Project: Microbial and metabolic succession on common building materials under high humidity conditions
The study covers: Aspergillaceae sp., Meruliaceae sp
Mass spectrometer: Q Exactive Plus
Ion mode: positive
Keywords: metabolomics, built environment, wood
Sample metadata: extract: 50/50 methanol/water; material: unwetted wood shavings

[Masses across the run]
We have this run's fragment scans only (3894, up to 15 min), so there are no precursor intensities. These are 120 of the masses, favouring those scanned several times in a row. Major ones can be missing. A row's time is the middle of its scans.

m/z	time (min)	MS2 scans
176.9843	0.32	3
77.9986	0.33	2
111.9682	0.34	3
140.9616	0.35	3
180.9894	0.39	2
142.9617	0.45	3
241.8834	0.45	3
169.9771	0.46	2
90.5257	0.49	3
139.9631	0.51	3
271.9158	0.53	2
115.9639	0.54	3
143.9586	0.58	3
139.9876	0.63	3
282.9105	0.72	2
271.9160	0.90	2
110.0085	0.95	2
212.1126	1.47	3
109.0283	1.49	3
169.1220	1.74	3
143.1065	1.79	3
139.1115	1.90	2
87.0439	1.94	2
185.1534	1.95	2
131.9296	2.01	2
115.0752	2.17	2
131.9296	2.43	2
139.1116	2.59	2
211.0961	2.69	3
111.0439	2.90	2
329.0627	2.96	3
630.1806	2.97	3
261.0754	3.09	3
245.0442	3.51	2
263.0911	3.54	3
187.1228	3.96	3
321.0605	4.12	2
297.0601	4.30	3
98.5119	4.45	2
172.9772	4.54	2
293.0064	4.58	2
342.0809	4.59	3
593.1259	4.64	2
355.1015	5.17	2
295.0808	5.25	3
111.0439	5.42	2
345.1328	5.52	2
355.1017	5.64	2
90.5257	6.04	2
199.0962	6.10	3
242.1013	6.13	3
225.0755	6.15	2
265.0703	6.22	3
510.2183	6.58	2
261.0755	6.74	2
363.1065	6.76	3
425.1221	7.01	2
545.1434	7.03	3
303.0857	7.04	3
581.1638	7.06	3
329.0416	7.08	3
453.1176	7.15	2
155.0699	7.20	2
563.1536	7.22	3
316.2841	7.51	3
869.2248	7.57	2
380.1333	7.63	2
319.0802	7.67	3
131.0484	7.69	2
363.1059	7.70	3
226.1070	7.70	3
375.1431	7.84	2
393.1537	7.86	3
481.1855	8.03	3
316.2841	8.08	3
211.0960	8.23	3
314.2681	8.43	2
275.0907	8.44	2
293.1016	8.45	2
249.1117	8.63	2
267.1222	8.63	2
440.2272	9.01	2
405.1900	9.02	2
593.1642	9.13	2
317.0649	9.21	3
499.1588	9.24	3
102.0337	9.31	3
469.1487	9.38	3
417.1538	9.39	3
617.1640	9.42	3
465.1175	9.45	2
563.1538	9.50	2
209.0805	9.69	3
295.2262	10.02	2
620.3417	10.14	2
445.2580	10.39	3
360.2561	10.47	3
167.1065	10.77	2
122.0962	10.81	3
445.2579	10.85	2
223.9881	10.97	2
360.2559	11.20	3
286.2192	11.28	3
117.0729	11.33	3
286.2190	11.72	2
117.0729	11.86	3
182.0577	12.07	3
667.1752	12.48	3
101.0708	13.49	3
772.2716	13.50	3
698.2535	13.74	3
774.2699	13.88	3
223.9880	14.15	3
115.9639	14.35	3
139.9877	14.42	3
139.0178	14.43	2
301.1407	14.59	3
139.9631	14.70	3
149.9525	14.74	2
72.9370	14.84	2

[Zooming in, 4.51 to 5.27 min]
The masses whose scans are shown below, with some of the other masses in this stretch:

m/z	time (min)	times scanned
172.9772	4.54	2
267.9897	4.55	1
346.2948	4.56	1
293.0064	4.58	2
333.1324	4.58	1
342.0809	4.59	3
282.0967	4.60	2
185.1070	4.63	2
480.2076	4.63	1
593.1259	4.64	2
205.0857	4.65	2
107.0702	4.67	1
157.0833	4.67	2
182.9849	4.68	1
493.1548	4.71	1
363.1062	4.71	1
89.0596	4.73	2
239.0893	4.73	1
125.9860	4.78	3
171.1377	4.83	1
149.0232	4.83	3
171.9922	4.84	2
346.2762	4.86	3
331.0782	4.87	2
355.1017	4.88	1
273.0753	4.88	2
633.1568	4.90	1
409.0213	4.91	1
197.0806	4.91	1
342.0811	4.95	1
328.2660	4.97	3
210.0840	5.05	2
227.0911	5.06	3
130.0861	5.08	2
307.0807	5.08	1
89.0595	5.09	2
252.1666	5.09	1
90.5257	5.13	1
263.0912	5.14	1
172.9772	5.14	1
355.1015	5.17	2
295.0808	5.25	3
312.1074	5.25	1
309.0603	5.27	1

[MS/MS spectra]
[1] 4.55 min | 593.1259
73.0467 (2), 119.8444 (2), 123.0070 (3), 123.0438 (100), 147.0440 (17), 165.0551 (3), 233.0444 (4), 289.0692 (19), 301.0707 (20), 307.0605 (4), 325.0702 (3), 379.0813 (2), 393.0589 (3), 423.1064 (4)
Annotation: Fragments with one fitting formula: 123.0438 C7H7O2+. Ranked ion formulas (unconfirmed): C28H26NaO13+, score 0.44; C30H25O13+, score 0.17. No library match.

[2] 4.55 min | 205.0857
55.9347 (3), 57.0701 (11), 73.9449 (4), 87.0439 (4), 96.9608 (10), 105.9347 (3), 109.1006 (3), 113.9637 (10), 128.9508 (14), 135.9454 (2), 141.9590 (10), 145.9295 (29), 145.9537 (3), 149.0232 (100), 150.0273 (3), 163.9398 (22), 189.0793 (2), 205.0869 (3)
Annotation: Tentatively Monobutyl phthalate, CCCCOC(=O)c1ccccc1C(=O)O (C12H14O4, [M+H-H2O]+). (p = 0.60). Likely class: Benzene and substituted derivatives.
Peak assignments:
57.0701: C4H9+
149.0232: C8H5O3+ (C4H8 lost)
205.0869: C12H13O3+ (precursor)
Candidates for C12H14O4 [M+H-H2O]+, with the chance of each:
Monobutyl phthalate, CCCCOC(=O)c1ccccc1C(=O)O 60%
something else 40%

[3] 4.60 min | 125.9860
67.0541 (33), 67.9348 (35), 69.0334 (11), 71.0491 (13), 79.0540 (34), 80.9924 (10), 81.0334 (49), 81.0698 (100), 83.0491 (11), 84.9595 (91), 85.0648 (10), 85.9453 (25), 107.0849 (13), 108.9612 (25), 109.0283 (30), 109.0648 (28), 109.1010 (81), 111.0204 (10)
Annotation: No formula scored well. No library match.

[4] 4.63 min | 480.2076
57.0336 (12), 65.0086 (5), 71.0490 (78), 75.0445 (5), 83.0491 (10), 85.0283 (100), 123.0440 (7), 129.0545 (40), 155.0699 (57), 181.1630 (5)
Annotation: Ion C20H34NO12+, likely [M+NH4]+ of C20H30O12; structure open. (p = 0.96).
Peak assignments:
57.0336: C3H5O+
71.0490: C4H7O+
75.0445: C3H7O2+
83.0491: C5H7O+
85.0283: C4H5O2+
123.0440: C7H7O2+
129.0545: C6H9O3+
155.0699: C8H11O3+
Candidates for C20H30O12 [M+NH4]+, with the chance of each:
COc1ccc(OC2OC(COC3OC(C)C(O)C(O)C3O)C(O)C(O)C2O)cc1OC 11%
COc1ccc(OC2OC(CO)C(O)C(O)C2OC2OC(C)C(O)C(O)C2O)cc1OC (in silico) 7%
COc1ccc(OC2OC(COC3OC(C)C(O)C(O)C3O)C(O)C(O)C2O)c(OC)c1 (in silico) 3%
something else 79%

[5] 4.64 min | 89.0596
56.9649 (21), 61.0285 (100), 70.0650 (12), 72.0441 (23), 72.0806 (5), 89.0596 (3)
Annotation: Neutral losses: C2H4 to 61.0285. Fragments with one fitting formula: 61.0285 C2H5O2+. No formula scored well. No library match.

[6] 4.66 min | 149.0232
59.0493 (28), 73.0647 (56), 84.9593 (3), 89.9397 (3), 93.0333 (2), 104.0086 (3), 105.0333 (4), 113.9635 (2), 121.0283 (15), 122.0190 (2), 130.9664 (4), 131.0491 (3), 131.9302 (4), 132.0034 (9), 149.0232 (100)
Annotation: Tentative composition C8H5O3+. Possibly formed in the source.

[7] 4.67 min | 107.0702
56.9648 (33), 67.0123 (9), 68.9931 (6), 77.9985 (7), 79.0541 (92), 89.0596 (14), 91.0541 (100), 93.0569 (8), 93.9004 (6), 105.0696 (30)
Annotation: Composition C4H11O3+; not identified further. Much of the strong signal is not assigned to this ion.

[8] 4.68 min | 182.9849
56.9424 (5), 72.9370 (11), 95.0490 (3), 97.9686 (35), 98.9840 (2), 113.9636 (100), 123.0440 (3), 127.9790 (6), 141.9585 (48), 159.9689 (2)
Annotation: Reads as inorganic or metal-containing ion. (p = 0.80)

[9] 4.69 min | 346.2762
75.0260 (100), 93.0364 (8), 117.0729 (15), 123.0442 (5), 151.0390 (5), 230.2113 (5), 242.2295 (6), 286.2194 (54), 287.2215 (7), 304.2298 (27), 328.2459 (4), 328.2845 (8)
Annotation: Neutral losses: C3H6 to 304.2298. Ranked ion formulas (unconfirmed): C19H40NO2S+, score 0.13. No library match.

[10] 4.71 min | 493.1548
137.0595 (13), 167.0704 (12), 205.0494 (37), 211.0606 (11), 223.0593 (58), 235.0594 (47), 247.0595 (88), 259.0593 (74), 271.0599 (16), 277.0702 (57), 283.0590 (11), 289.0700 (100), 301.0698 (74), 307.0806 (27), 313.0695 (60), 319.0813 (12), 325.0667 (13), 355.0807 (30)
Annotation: Ion C20H29O14+, likely [M+H]+ of C20H28O14; structure open. (p = 0.96). Likely class: Organooxygen compounds.
Peak assignments:
137.0595: C8H9O2+
167.0704: C9H11O3+
205.0494: C11H9O4+
211.0606: C10H11O5+
223.0593: C11H11O5+
235.0594: C12H11O5+
247.0595: C13H11O5+
259.0593: C14H11O5+
271.0599: C15H11O5+
313.0695: C17H13O6+
Candidates for C20H28O14 [M+H]+, with the chance of each:
CC(=O)c1c(O)c(C2OC(CO)C(O)C(O)C2O)c(O)c(C2OC(CO)C(O)C(O)C2O)c1O 49%
something else 51%

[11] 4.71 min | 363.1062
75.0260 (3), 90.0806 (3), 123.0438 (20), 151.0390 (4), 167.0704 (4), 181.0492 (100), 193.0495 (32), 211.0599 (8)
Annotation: Tentative composition C18H19O8+. (p = 0.70).
Peak assignments:
123.0438: C7H7O2+
151.0390: C8H7O3+
167.0704: C9H11O3+
181.0492: C9H9O4+
193.0495: C10H9O4+
211.0599: C10H11O5+
Candidates for C18H18O8 [M+H]+, with the chance of each:
1,2-bis(4-hydroxy-3,5-dimethoxyphenyl)ethane-1,2-dione, COc1cc(C(=O)C(=O)c2cc(OC)c(O)c(OC)c2)cc(OC)c1O 11%
something else 89%

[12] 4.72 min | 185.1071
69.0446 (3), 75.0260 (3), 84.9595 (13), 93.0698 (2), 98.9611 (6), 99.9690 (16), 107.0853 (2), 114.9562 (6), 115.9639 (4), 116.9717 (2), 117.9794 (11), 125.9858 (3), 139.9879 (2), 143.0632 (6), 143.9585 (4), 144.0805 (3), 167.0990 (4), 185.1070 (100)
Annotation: Tentative composition C12H13N2+. This spectrum alone may not be enough to confirm it.

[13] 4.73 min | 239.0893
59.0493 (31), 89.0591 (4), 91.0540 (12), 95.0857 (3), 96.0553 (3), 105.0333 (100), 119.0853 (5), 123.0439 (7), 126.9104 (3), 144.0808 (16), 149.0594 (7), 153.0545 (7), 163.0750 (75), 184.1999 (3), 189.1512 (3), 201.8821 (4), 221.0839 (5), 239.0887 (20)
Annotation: Tentatively Lactone G (AA-DEG), O=C1CCCCC(=O)OCCOCCO1 (C10H16O5, [M+Na]+). This ion alone may not settle the call. (p = 0.55).
Peak assignments:
59.0493: C3H7O+
89.0591: C4H9O2+
91.0540: C7H7+
105.0333: C7H5O+
119.0853: C9H11+
123.0439: C7H7O2+
149.0594: C9H9O2+
153.0545: C8H9O3+
163.0750: C10H11O2+
239.0887: C10H16NaO5+ (precursor)

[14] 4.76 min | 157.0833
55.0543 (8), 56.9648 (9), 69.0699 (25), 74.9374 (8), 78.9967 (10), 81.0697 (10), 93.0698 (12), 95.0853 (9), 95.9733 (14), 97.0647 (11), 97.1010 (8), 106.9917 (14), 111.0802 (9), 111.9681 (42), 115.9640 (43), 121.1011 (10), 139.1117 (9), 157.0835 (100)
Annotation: Tentative composition C6H14NaO3+. A better scan would help confirm this.

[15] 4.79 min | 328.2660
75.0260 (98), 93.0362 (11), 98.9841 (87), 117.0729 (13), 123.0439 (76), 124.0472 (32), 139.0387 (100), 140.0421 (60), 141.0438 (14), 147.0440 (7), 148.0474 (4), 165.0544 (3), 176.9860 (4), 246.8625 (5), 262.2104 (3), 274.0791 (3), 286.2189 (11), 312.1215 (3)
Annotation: Neutral losses: C3H6 to 286.2189. Fragments with one fitting formula: 123.0439 C7H7O2+. No formula scored well. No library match.

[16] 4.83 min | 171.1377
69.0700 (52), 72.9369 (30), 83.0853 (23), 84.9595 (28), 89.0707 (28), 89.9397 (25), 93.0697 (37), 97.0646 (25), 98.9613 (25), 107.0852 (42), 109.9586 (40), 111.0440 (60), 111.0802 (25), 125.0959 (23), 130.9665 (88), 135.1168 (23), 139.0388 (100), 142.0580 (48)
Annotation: Ion C10H19O2+, likely [M+H]+ of C10H18O2; structure open. Much of the strong signal is not assigned to this ion.

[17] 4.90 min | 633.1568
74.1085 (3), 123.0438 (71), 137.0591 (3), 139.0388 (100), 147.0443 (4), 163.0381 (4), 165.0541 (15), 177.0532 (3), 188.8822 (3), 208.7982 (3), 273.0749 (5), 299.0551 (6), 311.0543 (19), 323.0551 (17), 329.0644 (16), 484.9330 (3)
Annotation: Fragments with one fitting formula: 139.0388 C7H7O3+, 123.0438 C7H7O2+. Ranked ion formulas (unconfirmed): C31H30NaO13+, score 0.36; C33H29O13+, score 0.10. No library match.

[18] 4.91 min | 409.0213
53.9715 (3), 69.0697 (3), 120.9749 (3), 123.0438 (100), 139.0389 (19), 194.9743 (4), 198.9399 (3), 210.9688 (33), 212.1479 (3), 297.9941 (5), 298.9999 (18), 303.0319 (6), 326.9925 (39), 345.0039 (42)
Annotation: Fragments with one fitting formula: 139.0389 C7H7O3+, 123.0438 C7H7O2+. Ranked ion formulas (unconfirmed): C11H14N4O9PS+, score 0.10. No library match.

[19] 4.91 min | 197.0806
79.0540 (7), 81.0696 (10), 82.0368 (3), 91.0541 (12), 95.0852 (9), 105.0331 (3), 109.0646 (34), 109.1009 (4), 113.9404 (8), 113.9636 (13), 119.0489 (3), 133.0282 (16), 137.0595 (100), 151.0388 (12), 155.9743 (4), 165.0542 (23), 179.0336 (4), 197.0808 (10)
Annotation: Composition C10H13O4+; not identified further. (p = 1.00).
Peak assignments:
79.0540: C6H7+
81.0696: C6H9+
91.0541: C7H7+
95.0852: C7H11+
109.0646: C7H9O+ (C3H4O3 lost)
133.0282: C8H5O2+
137.0595: C8H9O2+ (C2H4O2 lost)
151.0388: C8H7O3+ (C2H6O lost)
165.0542: C9H9O3+ (CH4O lost)
197.0808: C10H13O4+ (precursor)

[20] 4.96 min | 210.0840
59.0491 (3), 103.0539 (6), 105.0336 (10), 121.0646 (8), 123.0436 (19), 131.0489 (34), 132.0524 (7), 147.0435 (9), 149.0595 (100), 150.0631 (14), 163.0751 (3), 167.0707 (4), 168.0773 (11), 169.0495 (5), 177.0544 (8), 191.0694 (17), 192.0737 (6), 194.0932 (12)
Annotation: Tentative composition C11H13O4+. What was isolated is the M+1 isotope of that ion. (p = 0.83)

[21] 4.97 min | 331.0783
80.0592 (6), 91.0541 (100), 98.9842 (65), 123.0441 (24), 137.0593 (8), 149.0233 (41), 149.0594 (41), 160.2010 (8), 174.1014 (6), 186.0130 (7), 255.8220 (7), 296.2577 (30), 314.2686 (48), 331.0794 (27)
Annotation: Ion C15H16NaO7+, likely [M+Na]+ of C15H16O7; structure open. This ion alone may not settle the call. (p = 0.84).
Peak assignments:
91.0541: C7H7+
123.0441: C7H7O2+
137.0593: C8H9O2+
149.0233: C8H5O3+
149.0594: C9H9O2+
331.0794: C15H16NaO7+ (precursor)

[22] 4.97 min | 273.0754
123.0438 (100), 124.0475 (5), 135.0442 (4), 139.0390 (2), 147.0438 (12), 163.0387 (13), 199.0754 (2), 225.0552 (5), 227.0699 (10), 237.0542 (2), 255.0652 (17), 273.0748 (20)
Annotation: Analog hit: Melilitocarpan B | COc1ccc2c(c1O)OCC1c3ccc(O)cc3OC21 | [M+H]+ | delta -14.0157 | -CH2. That gives C15H12O5 ([M+H]+). The link is tentative.
Peak assignments:
123.0438: C7H7O2+
135.0442: C8H7O2+
139.0390: C7H7O3+
147.0438: C9H7O2+
163.0387: C9H7O3+
199.0754: C13H11O2+ (C2H2O3 lost)
227.0699: C14H11O3+ (CH2O2 lost)
237.0542: C15H9O3+ (2 H2O lost)
255.0652: C15H11O4+ (H2O lost)
273.0748: C15H13O5+ (precursor)

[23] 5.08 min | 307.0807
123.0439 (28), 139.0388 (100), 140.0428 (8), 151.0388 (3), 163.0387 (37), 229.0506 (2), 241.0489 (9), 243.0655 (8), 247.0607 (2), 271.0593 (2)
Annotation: Composition C15H15O7+; not identified further. (p = 1.00).
Peak assignments:
123.0439: C7H7O2+
139.0388: C7H7O3+
163.0387: C9H7O3+
241.0489: C14H9O4+
243.0655: C14H11O4+ (CH2O2 + H2O lost)

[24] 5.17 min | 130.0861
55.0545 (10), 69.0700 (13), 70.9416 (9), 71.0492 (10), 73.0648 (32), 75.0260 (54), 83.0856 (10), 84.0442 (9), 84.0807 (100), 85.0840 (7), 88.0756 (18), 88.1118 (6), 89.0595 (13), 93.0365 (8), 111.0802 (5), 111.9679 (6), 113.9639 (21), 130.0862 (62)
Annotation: Ion C6H12NO2+, likely [M+H]+ of C6H11NO2; structure open. (p = 0.98).
Peak assignments:
55.0545: C4H7+ (C2H5NO2 lost)
69.0700: C5H9+ (CH3NO2 lost)
71.0492: C4H7O+ (C2H5NO lost)
73.0648: C4H9O+ (C2H3NO lost)
84.0442: C4H6NO+ (C2H6O lost)
84.0807: C5H10N+ (CH2O2 lost)
88.0756: C4H10NO+ (C2H2O lost)
89.0595: C4H9O2+ (C2H3N lost)
130.0862: C6H12NO2+ (precursor)

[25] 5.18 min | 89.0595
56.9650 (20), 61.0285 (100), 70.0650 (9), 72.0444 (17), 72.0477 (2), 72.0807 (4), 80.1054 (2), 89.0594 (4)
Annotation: Composition C4H9O2+; not identified further. Possibly formed in the source. (p = 0.98).
Peak assignments:
61.0285: C2H5O2+ (C2H4 lost)
89.0594: C4H9O2+ (precursor)

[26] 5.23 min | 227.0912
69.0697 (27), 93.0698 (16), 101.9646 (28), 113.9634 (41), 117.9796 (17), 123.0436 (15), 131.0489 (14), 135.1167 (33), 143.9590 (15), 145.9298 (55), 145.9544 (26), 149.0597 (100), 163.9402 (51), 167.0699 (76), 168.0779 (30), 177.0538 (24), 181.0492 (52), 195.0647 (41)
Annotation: Composition C11H15O5+; not identified further. (p = 0.98).
Peak assignments:
69.0697: C5H9+
93.0698: C7H9+
123.0436: C7H7O2+
131.0489: C9H7O+
149.0597: C9H9O2+ (C2H6O3 lost)
167.0699: C9H11O3+ (C2H4O2 lost)
168.0779: C9H12O3+•
177.0538: C10H9O3+
181.0492: C9H9O4+ (C2H6O lost)
195.0647: C10H11O4+ (CH4O lost)
Candidates for C11H14O5 [M+H]+, with the chance of each:
Genipin, COC(=O)C1=COC(O)C2C(CO)=CCC12 25%
COC(=O)C1COC(=O)C2=C(C)CC(O)C21 7%
COC(=O)C1=COC(O)C2C1CC1OC12C 7%
something else 61%

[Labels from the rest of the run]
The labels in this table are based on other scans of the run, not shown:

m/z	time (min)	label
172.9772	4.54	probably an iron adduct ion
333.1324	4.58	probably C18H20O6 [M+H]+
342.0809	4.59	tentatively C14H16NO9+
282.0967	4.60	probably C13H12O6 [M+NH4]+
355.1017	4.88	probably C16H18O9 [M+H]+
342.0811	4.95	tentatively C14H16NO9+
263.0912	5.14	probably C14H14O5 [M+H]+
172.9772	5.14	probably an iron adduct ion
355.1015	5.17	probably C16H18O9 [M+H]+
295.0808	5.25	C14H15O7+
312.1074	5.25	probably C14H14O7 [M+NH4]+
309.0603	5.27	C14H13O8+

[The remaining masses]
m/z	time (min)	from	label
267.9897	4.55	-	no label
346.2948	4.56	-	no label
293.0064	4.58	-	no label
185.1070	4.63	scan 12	tentatively C12H13N2+
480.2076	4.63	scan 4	probably C20H30O12 [M+NH4]+
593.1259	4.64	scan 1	no label
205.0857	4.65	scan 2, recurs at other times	tentatively Monobutyl phthalate, C12H14O4 [M+H-H2O]+, usually a lab contaminant (perhaps background, or a peak's tail)
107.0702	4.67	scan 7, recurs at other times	probably C4H11O3+ (the spectrum may be mixed) (perhaps background, or a peak's tail)
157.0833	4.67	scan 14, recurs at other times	tentatively C6H14NaO3+ (perhaps background, or a peak's tail)
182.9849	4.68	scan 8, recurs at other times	probably an inorganic or metal-containing ion (perhaps background, or a peak's tail)
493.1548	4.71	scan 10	probably C20H28O14 [M+H]+
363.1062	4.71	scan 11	tentatively C18H19O8+
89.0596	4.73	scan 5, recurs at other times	no label (perhaps background, or a peak's tail)
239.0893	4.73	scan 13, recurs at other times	tentatively Lactone G (AA-DEG), C10H16O5 [M+Na]+, usually a lab contaminant (perhaps background, or a peak's tail)
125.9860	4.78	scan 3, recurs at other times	no label (perhaps background, or a peak's tail)
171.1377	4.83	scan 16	probably C10H18O2 [M+H]+ (the spectrum may be mixed)
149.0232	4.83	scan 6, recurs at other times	tentatively C8H5O3+ (perhaps background, or a peak's tail)
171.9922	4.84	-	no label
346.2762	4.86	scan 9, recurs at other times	no label (perhaps background, or a peak's tail)
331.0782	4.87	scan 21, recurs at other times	probably C15H16O7 [M+Na]+ (perhaps background, or a peak's tail)
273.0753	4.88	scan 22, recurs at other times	probably C15H12O5 [M+H]+ (perhaps background, or a peak's tail)
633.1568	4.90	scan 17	no label
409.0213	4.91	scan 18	no label
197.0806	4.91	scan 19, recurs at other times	C10H13O4+ (perhaps background, or a peak's tail)
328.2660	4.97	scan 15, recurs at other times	no label (perhaps background, or a peak's tail)
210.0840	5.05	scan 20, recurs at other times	perhaps an isotope peak of C11H13O4+ (perhaps background, or a peak's tail)
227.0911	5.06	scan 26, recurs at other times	C11H15O5+ (perhaps background, or a peak's tail)
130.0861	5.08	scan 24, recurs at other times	probably C6H11NO2 [M+H]+ (perhaps background, or a peak's tail)
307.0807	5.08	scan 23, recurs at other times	C15H15O7+ (perhaps background, or a peak's tail)
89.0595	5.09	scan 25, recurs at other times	C4H9O2+ (perhaps background, or a peak's tail)
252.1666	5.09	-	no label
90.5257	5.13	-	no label